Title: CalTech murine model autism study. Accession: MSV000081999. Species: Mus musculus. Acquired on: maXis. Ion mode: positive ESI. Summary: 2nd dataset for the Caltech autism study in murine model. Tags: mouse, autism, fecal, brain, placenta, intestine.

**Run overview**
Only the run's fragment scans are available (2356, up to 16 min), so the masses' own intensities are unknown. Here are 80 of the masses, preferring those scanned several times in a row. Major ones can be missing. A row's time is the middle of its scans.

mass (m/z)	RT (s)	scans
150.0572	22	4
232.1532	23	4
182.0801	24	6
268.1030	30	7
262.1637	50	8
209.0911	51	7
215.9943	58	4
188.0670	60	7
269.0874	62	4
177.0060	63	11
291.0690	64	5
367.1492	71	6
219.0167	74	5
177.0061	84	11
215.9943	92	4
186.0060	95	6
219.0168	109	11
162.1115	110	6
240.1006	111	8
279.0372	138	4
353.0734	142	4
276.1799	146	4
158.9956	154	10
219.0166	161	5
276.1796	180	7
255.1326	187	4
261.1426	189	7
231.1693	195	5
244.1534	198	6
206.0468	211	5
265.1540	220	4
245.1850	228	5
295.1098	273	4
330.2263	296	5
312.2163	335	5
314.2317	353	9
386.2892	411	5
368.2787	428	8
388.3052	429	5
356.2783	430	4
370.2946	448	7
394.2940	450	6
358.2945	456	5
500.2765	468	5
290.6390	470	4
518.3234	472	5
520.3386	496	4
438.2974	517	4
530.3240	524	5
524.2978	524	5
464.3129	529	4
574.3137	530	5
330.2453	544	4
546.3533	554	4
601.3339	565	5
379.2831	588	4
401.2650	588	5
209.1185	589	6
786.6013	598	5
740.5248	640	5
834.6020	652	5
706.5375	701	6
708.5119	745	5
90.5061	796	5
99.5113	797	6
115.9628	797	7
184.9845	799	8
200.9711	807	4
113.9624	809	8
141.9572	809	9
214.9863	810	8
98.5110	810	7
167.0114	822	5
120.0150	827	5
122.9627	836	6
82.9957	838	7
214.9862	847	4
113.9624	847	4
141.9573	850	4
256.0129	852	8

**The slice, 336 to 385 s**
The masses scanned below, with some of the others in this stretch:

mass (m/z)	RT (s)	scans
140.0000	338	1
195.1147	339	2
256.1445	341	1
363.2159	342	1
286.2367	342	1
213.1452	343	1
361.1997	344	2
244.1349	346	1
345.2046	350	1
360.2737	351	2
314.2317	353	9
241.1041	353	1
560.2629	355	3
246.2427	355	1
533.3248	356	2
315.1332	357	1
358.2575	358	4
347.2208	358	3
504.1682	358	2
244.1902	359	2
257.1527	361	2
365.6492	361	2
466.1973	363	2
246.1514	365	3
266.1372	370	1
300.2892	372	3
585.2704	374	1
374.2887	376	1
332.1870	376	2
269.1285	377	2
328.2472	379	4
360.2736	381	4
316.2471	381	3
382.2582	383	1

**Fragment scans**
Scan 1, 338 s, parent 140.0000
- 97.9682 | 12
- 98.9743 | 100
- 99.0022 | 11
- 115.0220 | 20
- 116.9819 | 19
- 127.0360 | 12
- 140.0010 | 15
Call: Likely inorganic or metal-containing ion. Confidence 0.80.

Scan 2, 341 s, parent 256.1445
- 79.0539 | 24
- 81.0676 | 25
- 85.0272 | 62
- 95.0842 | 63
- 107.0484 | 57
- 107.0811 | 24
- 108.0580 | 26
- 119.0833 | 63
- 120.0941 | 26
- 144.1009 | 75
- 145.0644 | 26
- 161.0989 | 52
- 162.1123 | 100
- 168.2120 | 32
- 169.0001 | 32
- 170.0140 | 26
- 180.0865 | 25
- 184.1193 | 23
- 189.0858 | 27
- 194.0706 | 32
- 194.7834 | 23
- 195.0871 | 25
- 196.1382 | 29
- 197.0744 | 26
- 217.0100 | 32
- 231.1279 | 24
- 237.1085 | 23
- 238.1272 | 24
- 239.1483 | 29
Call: Low-mass fragments fit 95.0842 C7H11+, 79.0539 C6H7+. No confident formula. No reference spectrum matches.

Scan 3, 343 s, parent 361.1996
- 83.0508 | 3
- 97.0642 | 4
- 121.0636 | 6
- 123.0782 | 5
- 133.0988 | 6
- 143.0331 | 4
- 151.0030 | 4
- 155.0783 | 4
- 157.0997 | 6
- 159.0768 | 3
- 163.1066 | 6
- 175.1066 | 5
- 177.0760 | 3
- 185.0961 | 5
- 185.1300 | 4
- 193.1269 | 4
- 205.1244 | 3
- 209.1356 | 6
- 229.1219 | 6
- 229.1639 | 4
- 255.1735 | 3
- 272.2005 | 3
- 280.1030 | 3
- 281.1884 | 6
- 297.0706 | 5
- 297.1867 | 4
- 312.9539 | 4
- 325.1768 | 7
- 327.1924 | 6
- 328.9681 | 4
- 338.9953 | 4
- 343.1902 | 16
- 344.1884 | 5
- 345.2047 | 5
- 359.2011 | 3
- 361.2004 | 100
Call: Ion C21H29O5+, likely [M+H]+ of C21H28O5; structure open.

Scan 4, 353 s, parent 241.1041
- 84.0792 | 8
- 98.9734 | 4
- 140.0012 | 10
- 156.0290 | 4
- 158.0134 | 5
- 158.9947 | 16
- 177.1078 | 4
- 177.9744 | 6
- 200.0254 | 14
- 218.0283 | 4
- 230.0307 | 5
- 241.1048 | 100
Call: Low-mass fragments fit 84.0792 C5H10N+. Commonly read as 84.0792 (lysine or pipecolate immonium), though other structures fit. No confident formula. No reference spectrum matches.

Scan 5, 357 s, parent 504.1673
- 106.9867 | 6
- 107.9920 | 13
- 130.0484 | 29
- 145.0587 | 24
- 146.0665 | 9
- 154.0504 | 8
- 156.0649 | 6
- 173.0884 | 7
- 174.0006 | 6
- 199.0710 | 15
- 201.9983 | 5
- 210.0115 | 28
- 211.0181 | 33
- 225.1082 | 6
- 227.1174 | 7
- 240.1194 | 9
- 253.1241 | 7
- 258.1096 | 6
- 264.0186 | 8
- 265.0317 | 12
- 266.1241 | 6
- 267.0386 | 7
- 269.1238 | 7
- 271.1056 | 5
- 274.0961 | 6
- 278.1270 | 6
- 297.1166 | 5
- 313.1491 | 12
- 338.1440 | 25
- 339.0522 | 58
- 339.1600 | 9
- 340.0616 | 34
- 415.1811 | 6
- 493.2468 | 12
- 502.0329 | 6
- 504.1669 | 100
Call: Low-mass fragments fit 156.0649 C7H10NO3+, 145.0587 C5H9N2O3+, 130.0484 C5H8NO3+. No confident formula. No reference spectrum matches.

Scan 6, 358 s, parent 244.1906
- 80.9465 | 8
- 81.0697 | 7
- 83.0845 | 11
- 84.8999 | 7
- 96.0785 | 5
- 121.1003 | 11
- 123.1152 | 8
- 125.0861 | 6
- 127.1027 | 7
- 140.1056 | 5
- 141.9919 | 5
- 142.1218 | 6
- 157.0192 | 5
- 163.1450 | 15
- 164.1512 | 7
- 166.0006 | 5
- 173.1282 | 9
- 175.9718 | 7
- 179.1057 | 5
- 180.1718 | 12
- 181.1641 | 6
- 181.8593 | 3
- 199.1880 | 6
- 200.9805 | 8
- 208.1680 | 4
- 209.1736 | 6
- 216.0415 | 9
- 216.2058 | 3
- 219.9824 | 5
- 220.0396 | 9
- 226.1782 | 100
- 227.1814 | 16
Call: [M+H]+ of C13H25NO3; a weak lead is N-Undecanoylglycine, CCCCCCCCCCC(=O)NCC(=O)O or something close to it. Confidence 0.63.
Peak formulas, by exact mass: m/z 226.1782 C13H24NO2+ (H2O lost); m/z 142.1218 C8H16NO+; m/z 140.1056 C8H14NO+; m/z 123.1152 C9H15+; m/z 121.1003 C9H13+; m/z 83.0845 C6H11+; m/z 81.0697 C6H9+
Structure candidates for C13H25NO3 [M+H]+, most likely first: N-Undecanoylglycine, CCCCCCCCCCC(=O)NCC(=O)O 43%; not listed 57%

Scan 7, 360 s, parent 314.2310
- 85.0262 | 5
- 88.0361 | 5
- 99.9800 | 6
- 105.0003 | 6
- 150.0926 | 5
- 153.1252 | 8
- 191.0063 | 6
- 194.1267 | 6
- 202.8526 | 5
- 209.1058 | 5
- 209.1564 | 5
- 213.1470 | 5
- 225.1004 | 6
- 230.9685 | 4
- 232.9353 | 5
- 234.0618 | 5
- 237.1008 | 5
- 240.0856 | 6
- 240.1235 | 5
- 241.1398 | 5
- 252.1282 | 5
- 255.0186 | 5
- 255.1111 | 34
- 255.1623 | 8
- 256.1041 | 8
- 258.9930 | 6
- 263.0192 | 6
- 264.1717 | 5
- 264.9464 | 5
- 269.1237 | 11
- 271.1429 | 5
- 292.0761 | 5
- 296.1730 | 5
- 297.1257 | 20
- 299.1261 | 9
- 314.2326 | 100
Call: The ion is C17H32NO4+. This scan alone may not settle the call.

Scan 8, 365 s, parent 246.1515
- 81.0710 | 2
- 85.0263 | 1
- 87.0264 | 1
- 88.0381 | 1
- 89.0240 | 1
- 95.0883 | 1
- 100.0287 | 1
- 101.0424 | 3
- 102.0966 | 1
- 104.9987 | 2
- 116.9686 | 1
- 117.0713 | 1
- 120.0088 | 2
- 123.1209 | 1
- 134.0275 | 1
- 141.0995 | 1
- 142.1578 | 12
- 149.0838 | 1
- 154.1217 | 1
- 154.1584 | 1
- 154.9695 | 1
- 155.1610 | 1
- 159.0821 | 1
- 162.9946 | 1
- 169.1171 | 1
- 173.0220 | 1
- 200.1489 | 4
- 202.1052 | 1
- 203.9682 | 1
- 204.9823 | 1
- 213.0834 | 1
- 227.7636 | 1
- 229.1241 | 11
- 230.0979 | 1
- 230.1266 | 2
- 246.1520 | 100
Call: Ion C12H24NO2S+, likely [M+H]+ of C12H23NO2S; structure open. This scan alone may not settle the call. Confidence 0.78.
Peak formulas, by exact mass: m/z 246.1520 precursor; m/z 229.1241 C12H21O2S+ (NH3 lost); m/z 159.0821 C8H15OS+ (C4H9NO lost); m/z 154.1584 C10H20N+ (C2H4O2S lost); m/z 154.1217 C9H16NO+ (C3H8OS lost); m/z 142.1578 C9H20N+; m/z 104.9987 C3H5O2S+; m/z 88.0381 C3H6NO2+; m/z 87.0264 C4H7S+

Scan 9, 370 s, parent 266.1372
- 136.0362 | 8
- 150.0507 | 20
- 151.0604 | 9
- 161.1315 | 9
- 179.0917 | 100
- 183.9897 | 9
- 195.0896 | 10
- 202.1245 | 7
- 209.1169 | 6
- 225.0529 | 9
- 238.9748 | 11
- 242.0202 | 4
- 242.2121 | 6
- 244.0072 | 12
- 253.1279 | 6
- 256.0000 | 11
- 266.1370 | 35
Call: Best ion formula, uncertain: C14H20NO4+. Confidence 0.70.
Peak formulas, by exact mass: m/z 266.1370 precursor; m/z 209.1169 C12H17O3+ (C2H3NO lost); m/z 179.0917 C10H13NO2+•; m/z 161.1315 C12H17+

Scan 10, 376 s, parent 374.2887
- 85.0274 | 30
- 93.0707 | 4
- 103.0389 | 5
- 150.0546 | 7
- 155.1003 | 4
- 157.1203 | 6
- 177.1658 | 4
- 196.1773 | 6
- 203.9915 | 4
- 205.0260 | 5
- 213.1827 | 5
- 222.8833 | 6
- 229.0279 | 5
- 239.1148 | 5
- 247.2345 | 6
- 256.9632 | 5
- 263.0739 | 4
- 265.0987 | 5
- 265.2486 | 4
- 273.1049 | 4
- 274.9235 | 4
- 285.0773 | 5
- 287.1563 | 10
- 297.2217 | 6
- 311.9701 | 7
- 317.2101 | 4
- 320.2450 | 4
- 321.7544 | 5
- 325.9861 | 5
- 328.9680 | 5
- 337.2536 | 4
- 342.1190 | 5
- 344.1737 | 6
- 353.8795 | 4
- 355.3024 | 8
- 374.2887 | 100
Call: Best ion formula, uncertain: C20H40NO5+.

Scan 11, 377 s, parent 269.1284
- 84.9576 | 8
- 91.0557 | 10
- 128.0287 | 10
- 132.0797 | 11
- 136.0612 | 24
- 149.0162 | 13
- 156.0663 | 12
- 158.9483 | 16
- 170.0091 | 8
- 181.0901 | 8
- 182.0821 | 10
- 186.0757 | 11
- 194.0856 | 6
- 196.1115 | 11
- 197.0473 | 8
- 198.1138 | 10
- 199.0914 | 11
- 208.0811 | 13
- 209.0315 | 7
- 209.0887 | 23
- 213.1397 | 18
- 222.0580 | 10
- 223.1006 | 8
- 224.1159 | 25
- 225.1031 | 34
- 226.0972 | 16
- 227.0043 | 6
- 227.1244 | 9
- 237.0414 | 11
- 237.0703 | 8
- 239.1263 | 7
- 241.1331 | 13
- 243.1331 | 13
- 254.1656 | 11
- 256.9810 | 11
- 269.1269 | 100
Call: Best ion formula, uncertain: C16H17N2O2+. This scan alone may not settle the call.

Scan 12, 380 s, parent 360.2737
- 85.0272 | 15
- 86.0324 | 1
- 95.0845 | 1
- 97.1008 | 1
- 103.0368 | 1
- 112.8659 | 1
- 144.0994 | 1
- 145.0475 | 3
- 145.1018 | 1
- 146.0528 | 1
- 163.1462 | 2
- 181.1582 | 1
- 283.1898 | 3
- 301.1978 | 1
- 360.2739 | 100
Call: The ion is C19H38NO5+. Confidence 1.00. Likely class: Fatty Acyls.
Peak formulas, by exact mass: m/z 360.2739 precursor; m/z 301.1978 C16H29O5+ (C3H9N lost); m/z 283.1898 C16H27O4+; m/z 181.1582 C12H21O+; m/z 163.1462 C12H19+; m/z 97.1008 C7H13+; m/z 95.0845 C7H11+; m/z 85.0272 C4H5O2+

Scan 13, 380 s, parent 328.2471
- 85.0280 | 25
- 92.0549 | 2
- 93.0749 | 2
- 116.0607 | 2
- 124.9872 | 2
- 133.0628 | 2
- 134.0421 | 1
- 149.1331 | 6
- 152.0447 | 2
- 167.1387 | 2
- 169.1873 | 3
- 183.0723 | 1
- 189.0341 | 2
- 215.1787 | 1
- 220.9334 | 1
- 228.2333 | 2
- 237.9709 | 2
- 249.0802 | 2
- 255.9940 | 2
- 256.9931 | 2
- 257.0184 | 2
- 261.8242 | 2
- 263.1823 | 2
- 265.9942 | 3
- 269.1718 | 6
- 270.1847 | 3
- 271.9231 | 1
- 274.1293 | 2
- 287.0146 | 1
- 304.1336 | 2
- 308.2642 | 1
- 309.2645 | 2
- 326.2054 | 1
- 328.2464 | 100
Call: The ion is C18H34NO4+. Confidence 0.98.
Peak formulas, by exact mass: m/z 328.2464 precursor; m/z 269.1718 C15H25O4+ (C3H9N lost); m/z 215.1787 C16H23+; m/z 85.0280 C4H5O2+

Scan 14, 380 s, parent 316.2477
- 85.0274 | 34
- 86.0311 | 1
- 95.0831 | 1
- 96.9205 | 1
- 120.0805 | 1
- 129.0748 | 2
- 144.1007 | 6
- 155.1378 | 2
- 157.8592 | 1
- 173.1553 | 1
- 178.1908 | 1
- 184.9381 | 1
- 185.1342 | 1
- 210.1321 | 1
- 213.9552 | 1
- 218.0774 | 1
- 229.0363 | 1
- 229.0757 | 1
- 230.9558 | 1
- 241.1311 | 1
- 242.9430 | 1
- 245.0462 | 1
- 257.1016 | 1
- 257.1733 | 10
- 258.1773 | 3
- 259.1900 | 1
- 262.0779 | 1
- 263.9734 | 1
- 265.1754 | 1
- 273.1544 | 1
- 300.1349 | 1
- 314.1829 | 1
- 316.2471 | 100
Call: Fragments are those of a acylcarnitine. Mass fits CAR 10:0, C17H33NO4, as [M+H]+.
Peak formulas, by exact mass: m/z 316.2471 precursor; m/z 257.1733 C14H25O4+ (C3H9N lost); m/z 144.1007 C7H14NO2+; m/z 85.0274 C4H5O2+

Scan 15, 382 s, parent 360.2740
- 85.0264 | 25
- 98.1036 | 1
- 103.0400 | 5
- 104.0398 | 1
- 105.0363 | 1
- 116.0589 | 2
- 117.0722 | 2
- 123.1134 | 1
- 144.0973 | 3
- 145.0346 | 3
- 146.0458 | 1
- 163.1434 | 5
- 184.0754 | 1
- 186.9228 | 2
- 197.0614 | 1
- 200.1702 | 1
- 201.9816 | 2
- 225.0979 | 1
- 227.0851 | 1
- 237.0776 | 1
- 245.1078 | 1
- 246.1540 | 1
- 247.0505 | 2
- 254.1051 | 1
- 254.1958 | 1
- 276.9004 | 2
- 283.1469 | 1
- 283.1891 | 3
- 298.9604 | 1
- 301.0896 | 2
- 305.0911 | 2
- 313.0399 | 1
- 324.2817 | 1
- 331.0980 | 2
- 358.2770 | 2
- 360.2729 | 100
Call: Ion C19H38NO5+, likely [M+H]+ of C19H37NO5; structure open.

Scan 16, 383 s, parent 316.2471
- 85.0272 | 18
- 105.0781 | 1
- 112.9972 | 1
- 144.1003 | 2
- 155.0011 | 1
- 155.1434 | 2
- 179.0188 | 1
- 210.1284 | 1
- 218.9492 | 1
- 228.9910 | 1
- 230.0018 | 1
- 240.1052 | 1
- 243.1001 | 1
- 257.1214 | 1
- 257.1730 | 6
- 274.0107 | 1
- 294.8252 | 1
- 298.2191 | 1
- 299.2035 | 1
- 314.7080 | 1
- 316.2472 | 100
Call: Level 3: CAR 10:0 | C17H33NO4 | [M+H]+.
Peak formulas, by exact mass: m/z 316.2472 precursor; m/z 257.1730 C14H25O4+ (C3H9N lost); m/z 144.1003 C7H14NO2+; m/z 85.0272 C4H5O2+

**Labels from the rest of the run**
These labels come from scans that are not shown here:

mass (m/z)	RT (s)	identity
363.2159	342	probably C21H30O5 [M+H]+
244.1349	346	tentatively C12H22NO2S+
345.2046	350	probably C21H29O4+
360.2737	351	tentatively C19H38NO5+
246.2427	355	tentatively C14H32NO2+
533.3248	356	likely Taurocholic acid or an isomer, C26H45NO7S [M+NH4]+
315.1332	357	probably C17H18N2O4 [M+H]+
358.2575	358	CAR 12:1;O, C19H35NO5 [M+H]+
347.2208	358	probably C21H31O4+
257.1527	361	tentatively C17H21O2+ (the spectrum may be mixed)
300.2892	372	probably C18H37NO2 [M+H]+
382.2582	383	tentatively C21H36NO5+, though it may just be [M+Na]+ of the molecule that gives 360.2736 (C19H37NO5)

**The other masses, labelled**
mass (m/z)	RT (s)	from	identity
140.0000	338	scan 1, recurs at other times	probably an inorganic or metal-containing ion (perhaps background, or a peak's tail)
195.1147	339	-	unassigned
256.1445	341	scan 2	unassigned
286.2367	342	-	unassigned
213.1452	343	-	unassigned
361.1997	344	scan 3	probably C21H28O5 [M+H]+
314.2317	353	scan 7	probably C17H32NO4+
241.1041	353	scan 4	unassigned
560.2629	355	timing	probably [M+2Na-H]+ of the molecule that gives 533.3248 (likely Taurocholic acid or an isomer)
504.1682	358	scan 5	unassigned
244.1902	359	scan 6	tentatively N-Undecanoylglycine or an isomer, C13H25NO3 [M+H]+
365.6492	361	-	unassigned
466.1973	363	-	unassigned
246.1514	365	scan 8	probably C12H23NO2S [M+H]+
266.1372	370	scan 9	tentatively C14H20NO4+
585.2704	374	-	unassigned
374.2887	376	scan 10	tentatively C20H40NO5+
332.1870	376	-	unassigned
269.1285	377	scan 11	tentatively C16H17N2O2+
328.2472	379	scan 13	C18H34NO4+
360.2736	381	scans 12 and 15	probably C19H37NO5 [M+H]+
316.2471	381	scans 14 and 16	CAR 10:0, C17H33NO4 [M+H]+

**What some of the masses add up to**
- At 356 s, 2 masses probably come from one molecule, likely Taurocholic acid or an isomer (C26H45NO7S): 533.3248 [M+NH4]+ and 560.2629 [M+2Na-H]+.